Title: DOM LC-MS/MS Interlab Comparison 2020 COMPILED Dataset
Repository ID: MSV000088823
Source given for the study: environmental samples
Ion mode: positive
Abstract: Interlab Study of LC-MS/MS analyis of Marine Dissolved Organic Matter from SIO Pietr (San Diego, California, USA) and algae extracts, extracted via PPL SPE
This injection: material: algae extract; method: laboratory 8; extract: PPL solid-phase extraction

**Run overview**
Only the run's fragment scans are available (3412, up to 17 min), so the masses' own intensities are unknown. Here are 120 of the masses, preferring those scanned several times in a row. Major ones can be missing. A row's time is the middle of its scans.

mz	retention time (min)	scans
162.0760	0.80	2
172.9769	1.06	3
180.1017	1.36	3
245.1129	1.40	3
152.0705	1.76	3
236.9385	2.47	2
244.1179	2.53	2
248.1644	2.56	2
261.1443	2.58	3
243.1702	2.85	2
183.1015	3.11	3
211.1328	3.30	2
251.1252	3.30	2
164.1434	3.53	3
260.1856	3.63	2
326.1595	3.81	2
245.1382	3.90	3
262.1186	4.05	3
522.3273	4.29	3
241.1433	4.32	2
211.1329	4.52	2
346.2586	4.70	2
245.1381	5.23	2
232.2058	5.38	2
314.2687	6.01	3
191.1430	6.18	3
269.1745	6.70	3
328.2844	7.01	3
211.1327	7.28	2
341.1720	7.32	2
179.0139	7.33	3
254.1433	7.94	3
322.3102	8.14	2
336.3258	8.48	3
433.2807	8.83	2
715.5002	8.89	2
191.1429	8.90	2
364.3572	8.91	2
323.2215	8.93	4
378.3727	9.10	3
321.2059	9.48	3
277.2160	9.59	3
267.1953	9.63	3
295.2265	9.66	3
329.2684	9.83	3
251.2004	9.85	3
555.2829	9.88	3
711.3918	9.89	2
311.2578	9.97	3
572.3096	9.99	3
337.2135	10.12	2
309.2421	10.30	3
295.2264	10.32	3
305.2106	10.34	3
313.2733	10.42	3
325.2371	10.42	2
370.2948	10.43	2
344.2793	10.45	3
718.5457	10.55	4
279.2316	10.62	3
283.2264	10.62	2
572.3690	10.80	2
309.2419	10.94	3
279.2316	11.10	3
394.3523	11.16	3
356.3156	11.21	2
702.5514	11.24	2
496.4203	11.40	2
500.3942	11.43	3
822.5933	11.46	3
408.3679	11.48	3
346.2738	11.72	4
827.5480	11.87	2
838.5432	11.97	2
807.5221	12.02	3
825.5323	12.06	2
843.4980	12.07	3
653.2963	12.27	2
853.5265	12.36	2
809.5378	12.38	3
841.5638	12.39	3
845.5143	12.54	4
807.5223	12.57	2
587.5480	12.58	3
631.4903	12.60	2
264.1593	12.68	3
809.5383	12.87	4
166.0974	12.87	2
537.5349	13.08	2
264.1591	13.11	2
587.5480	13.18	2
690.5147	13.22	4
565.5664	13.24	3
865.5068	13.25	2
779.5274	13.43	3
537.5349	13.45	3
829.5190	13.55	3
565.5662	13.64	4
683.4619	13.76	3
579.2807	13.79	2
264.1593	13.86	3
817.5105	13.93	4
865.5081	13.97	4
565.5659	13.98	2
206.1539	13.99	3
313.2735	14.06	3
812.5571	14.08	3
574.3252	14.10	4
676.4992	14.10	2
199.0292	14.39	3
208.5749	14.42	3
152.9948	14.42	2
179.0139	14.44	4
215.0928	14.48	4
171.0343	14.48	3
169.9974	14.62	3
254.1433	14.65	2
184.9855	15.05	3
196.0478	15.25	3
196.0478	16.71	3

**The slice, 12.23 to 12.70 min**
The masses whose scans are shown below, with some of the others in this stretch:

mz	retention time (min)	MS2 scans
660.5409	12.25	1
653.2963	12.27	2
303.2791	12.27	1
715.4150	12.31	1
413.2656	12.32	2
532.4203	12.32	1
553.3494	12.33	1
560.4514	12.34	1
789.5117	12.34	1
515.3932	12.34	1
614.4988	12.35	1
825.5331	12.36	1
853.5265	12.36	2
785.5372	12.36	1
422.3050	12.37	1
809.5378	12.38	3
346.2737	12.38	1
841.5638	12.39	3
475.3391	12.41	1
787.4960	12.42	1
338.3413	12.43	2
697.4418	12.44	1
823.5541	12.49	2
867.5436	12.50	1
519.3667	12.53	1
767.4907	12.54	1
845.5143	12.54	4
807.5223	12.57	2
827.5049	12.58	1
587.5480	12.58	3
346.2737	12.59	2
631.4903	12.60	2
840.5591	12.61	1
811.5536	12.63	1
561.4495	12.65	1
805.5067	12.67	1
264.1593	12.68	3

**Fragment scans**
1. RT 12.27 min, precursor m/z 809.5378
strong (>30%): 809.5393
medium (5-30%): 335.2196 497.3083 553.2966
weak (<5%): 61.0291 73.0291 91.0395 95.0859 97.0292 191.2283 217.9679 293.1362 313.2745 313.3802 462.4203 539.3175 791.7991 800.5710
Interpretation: Fragments with one fitting formula: 95.0859 C7H11+, 91.0395 C3H7O3+.

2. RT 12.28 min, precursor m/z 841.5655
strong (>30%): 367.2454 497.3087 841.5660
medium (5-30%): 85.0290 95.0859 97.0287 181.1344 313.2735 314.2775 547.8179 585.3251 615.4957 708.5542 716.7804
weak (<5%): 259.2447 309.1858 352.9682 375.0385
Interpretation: Ion C44H82NaO13+, likely [M+Na]+ of C44H82O13; structure open. This scan alone may not settle the call.
Annotated peaks: 85.0290 C4H5O2+; 95.0859 C7H11+; 97.0287 C5H5O2+; 309.1858 C21H25O2+; 313.2735 C19H37O3+; 367.2454 C19H36NaO5+; 497.3087 C25H46NaO8+; 585.3251 C28H50NaO11+; 615.4957 C37H68NaO5+; 841.5660 C44H82NaO13+ precursor

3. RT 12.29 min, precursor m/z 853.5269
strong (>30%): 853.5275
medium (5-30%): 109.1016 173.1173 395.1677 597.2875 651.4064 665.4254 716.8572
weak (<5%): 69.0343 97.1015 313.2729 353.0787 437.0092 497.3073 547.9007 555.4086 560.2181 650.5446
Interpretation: Fragments with one fitting formula: 173.1173 C9H17O3+, 109.1016 C8H13+, 97.1015 C7H13+.

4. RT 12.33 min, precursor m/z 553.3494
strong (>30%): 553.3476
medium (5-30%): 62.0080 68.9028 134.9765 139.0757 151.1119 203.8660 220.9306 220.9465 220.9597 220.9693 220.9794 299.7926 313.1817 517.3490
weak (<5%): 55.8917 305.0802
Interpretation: Fragments with one fitting formula: 151.1119 C10H15O+, 139.0757 C8H11O2+.

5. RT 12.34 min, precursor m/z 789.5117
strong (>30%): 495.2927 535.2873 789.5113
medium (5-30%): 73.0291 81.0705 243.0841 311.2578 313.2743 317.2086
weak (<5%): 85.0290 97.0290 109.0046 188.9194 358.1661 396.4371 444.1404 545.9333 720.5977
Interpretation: Fragments with one fitting formula: 97.0290 C5H5O2+, 85.0290 C4H5O2+, 81.0705 C6H9+.

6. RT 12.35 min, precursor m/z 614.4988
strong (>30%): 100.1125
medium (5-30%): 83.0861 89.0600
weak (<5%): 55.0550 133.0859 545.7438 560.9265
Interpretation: Tentative composition C32H70NO9+. The selected precursor is its M+2 isotope peak.

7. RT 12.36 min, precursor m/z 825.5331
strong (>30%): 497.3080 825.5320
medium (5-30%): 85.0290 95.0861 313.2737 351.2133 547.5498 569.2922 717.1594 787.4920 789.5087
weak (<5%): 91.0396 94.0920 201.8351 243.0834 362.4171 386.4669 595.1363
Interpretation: Fragments with one fitting formula: 95.0861 C7H11+, 85.0290 C4H5O2+.

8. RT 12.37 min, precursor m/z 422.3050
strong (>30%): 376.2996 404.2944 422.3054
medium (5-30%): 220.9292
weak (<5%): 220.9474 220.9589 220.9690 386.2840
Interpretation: Tentative composition C28H40NO2+.
Annotated peaks: 376.2996 C27H38N+ (loss of CH2O2); 404.2944 C28H38NO+ (loss of H2O); 422.3054 C28H40NO2+ precursor

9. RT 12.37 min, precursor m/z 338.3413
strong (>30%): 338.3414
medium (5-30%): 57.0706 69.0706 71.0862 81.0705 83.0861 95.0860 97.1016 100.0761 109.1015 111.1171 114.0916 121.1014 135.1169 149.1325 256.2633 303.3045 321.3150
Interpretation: Ion C22H44NO+, likely [M+H]+ of C22H43NO; structure open.
Annotated peaks: 57.0706 C4H9+; 69.0706 C5H9+; 71.0862 C5H11+; 81.0705 C6H9+; 83.0861 C6H11+; 95.0860 C7H11+; 97.1016 C7H13+; 100.0761 C5H10NO+; 109.1015 C8H13+; 111.1171 C8H15+; 114.0916 C6H12NO+; 121.1014 C9H13+; 135.1169 C10H15+; 149.1325 C11H17+; 256.2633 C16H34NO+ (loss of C6H10); 303.3045 C22H39+ (loss of H2O + NH3); 321.3150 C22H41O+ (loss of NH3); 338.3414 C22H44NO+ precursor

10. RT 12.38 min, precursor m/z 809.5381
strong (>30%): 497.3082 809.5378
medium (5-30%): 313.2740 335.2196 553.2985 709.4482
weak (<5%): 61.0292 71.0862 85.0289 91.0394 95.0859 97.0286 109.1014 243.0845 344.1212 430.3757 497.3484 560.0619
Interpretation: Fragments with one fitting formula: 109.1014 C8H13+, 97.0286 C5H5O2+, 95.0859 C7H11+, 91.0394 C3H7O3+, 85.0289 C4H5O2+.

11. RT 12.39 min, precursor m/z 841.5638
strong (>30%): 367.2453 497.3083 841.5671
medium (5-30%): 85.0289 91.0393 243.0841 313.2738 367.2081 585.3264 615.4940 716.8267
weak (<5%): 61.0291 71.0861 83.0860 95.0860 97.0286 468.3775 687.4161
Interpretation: Ion C44H82NaO13+, likely [M+Na]+ of C44H82O13; structure open. Class: Saccharolipids.
Annotated peaks: 61.0291 C2H5O2+; 71.0861 C5H11+; 83.0860 C6H11+; 85.0289 C4H5O2+; 91.0393 C3H7O3+; 95.0860 C7H11+; 97.0286 C5H5O2+; 243.0841 C9H16NaO6+; 313.2738 C19H37O3+; 367.2453 C19H36NaO5+; 497.3083 C25H46NaO8+; 585.3264 C28H50NaO11+; 841.5671 C44H82NaO13+ precursor

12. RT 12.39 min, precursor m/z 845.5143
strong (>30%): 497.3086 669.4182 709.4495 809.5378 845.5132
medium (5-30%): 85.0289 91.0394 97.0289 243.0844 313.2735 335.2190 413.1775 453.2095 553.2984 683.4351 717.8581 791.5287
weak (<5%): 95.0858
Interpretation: Fragments with one fitting formula: 97.0289 C5H5O2+, 91.0394 C3H7O3+, 85.0289 C4H5O2+.

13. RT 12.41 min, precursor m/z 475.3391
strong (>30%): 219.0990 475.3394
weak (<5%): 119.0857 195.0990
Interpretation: Tentative composition C27H48NaO5+.
Annotated peaks: 119.0857 C9H11+; 195.0990 C9H16NaO3+; 219.0990 C11H16NaO3+; 475.3394 C27H48NaO5+ precursor

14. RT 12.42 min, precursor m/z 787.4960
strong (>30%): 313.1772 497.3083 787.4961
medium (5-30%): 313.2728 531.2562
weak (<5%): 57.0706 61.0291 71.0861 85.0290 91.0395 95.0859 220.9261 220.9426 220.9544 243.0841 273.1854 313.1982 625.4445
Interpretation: Ion C43H72NaO11+, likely [M+Na]+ of C43H72O11; structure open.
Annotated peaks: 57.0706 C4H9+; 61.0291 C2H5O2+; 71.0861 C5H11+; 85.0290 C4H5O2+; 91.0395 C3H7O3+; 95.0859 C7H11+; 243.0841 C9H16NaO6+; 273.1854 C18H25O2+; 313.1772 C18H26NaO3+; 313.1982 C15H30NaO5+; 497.3083 C25H46NaO8+; 531.2562 C27H40NaO9+; 625.4445 C37H62NaO6+; 787.4961 C43H72NaO11+ precursor

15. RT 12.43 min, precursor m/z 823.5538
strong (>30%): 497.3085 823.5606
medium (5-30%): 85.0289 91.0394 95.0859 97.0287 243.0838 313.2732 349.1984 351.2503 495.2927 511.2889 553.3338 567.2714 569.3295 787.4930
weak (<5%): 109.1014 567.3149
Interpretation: Fragments with one fitting formula: 109.1014 C8H13+, 97.0287 C5H5O2+, 95.0859 C7H11+, 91.0394 C3H7O3+, 85.0289 C4H5O2+.

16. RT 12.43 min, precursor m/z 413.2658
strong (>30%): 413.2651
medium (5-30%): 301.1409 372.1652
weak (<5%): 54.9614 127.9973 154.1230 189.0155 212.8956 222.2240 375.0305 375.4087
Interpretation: [M+Na]+ of C24H38O4; a weak lead is Dioctyl Phthalate, CCCCCCCCOC(=O)c1ccccc1C(=O)OCCCCCCCC or something close to it.

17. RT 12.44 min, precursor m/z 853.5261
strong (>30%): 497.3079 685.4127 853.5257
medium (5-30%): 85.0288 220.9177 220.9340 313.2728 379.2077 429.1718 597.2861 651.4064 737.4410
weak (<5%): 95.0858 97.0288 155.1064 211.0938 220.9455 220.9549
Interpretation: Fragments with one fitting formula: 97.0288 C5H5O2+, 95.0858 C7H11+, 85.0288 C4H5O2+.

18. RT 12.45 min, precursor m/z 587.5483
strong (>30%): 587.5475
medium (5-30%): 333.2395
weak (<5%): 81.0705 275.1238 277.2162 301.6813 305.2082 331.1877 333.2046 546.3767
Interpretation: The ion is C36H72N2NaO2+. This ion alone may not settle the call.

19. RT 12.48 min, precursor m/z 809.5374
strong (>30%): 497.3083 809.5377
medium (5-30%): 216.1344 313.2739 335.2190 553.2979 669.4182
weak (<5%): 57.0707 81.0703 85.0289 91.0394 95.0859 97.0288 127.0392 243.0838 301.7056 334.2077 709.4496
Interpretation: Fragments with one fitting formula: 97.0288 C5H5O2+, 95.0859 C7H11+, 91.0394 C3H7O3+, 85.0289 C4H5O2+, 81.0703 C6H9+.

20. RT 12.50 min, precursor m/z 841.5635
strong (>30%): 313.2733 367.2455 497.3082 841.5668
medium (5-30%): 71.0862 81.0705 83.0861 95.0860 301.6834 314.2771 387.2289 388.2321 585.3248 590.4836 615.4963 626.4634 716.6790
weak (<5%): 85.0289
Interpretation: Ion C44H82NaO13+, likely [M+Na]+ of C44H82O13; structure open. Class: Saccharolipids.
Annotated peaks: 71.0862 C5H11+; 81.0705 C6H9+; 83.0861 C6H11+; 85.0289 C4H5O2+; 95.0860 C7H11+; 313.2733 C19H37O3+; 367.2455 C19H36NaO5+; 497.3082 C25H46NaO8+; 585.3248 C28H50NaO11+; 615.4963 C37H68NaO5+; 841.5668 C44H82NaO13+ precursor

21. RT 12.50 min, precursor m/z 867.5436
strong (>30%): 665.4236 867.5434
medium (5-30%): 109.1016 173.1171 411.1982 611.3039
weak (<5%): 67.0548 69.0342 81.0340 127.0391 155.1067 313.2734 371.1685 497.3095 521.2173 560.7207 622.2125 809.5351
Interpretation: Fragments with one fitting formula: 173.1171 C9H17O3+, 155.1067 C9H15O2+, 127.0391 C6H7O3+, 109.1016 C8H13+.

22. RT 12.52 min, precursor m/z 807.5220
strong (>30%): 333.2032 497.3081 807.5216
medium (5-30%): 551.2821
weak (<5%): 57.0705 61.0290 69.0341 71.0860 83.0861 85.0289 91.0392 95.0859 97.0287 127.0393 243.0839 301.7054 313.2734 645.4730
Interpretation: Tentative composition C43H76NaO12+.
Annotated peaks: 57.0705 C4H9+; 61.0290 C2H5O2+; 71.0860 C5H11+; 83.0861 C6H11+; 85.0289 C4H5O2+; 91.0392 C3H7O3+; 95.0859 C7H11+; 97.0287 C5H5O2+; 127.0393 C6H7O3+; 243.0839 C9H16NaO6+; 313.2734 C19H37O3+; 333.2032 C18H30NaO4+; 497.3081 C25H46NaO8+; 551.2821 C27H44NaO10+; 807.5216 C43H76NaO12+ precursor

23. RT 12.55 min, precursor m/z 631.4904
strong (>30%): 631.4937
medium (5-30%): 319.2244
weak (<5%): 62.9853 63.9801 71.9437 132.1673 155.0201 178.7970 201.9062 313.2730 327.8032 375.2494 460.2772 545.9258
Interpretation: Tentative composition C37H68NaO6+.
Annotated peaks: 319.2244 C18H32NaO3+; 631.4937 C37H68NaO6+ precursor

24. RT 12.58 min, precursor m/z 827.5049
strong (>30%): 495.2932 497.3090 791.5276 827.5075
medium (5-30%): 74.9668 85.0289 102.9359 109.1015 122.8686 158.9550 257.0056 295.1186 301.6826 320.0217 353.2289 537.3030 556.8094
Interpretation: Fragments with one fitting formula: 109.1015 C8H13+, 85.0289 C4H5O2+.

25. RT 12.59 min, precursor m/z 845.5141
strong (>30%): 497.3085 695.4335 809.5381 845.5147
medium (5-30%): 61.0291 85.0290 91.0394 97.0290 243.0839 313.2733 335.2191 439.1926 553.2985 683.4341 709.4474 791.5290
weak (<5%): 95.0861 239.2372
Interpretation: Neutral losses: HCl to 809.5381. Fragments with one fitting formula: 97.0290 C5H5O2+, 95.0861 C7H11+, 91.0394 C3H7O3+, 85.0290 C4H5O2+.

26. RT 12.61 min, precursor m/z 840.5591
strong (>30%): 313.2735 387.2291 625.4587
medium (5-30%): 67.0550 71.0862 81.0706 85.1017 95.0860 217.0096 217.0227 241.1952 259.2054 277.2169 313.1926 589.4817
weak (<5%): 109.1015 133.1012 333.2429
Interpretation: Fragments with one fitting formula: 95.0860 C7H11+, 85.1017 C6H13+.

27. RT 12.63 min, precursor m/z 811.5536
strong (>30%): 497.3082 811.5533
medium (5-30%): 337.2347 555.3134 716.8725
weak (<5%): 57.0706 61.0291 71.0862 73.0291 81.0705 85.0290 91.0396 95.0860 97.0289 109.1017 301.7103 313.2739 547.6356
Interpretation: Fragments with one fitting formula: 109.1017 C8H13+, 97.0289 C5H5O2+, 95.0860 C7H11+, 91.0396 C3H7O3+, 85.0290 C4H5O2+.

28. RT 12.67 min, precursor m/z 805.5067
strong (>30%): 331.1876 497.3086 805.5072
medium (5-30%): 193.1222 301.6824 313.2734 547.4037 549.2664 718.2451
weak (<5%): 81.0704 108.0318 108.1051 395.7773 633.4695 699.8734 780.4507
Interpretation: Ion C43H74NaO12+, likely [M+Na]+ of C43H74O12; structure open.
Annotated peaks: 81.0704 C6H9+; 193.1222 C12H17O2+; 313.2734 C19H37O3+; 331.1876 C18H28NaO4+; 497.3086 C25H46NaO8+; 549.2664 C27H42NaO10+; 633.4695 C36H66NaO7+; 805.5072 C43H74NaO12+ precursor

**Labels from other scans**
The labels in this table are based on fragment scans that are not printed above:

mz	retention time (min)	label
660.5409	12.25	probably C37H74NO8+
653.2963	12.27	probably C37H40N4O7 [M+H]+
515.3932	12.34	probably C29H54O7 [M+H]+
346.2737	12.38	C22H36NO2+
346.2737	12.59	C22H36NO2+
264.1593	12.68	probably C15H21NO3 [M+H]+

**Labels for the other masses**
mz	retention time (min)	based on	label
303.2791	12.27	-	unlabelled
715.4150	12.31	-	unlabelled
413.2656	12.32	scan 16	tentatively Dioctyl Phthalate or an isomer, C24H38O4 [M+Na]+, usually a lab contaminant
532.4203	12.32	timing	probably [M+NH4]+ of the molecule that gives 515.3932 (C29H54O7)
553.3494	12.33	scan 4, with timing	probably [M+K]+ of the molecule that gives 515.3932 (C29H54O7)
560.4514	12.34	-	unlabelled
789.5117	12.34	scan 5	unlabelled
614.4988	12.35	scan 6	perhaps an isotope peak of C32H70NO9+
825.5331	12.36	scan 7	unlabelled
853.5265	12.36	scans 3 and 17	unlabelled
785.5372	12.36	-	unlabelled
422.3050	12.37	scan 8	tentatively C28H40NO2+
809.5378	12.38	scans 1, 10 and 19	unlabelled
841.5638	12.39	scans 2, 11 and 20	probably C44H82O13 [M+Na]+
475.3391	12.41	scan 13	tentatively C27H48NaO5+
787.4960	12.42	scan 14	probably C43H72O11 [M+Na]+
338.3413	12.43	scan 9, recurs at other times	probably C22H43NO [M+H]+ (perhaps background, or a peak's tail)
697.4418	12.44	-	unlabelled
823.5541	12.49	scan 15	unlabelled
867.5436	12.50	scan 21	unlabelled
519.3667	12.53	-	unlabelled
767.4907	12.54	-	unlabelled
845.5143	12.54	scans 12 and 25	unlabelled
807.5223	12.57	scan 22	tentatively C43H76NaO12+
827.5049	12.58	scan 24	unlabelled
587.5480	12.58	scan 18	probably C36H72N2NaO2+
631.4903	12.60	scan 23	tentatively C37H68NaO6+
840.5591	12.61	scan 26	unlabelled
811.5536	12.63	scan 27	unlabelled
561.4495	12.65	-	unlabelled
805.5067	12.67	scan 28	probably C43H74O12 [M+Na]+

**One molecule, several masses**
- At 12.34 min, 3 masses probably come from one molecule, C29H54O7: 515.3932 [M+H]+, 532.4203 [M+NH4]+ and 553.3494 [M+K]+.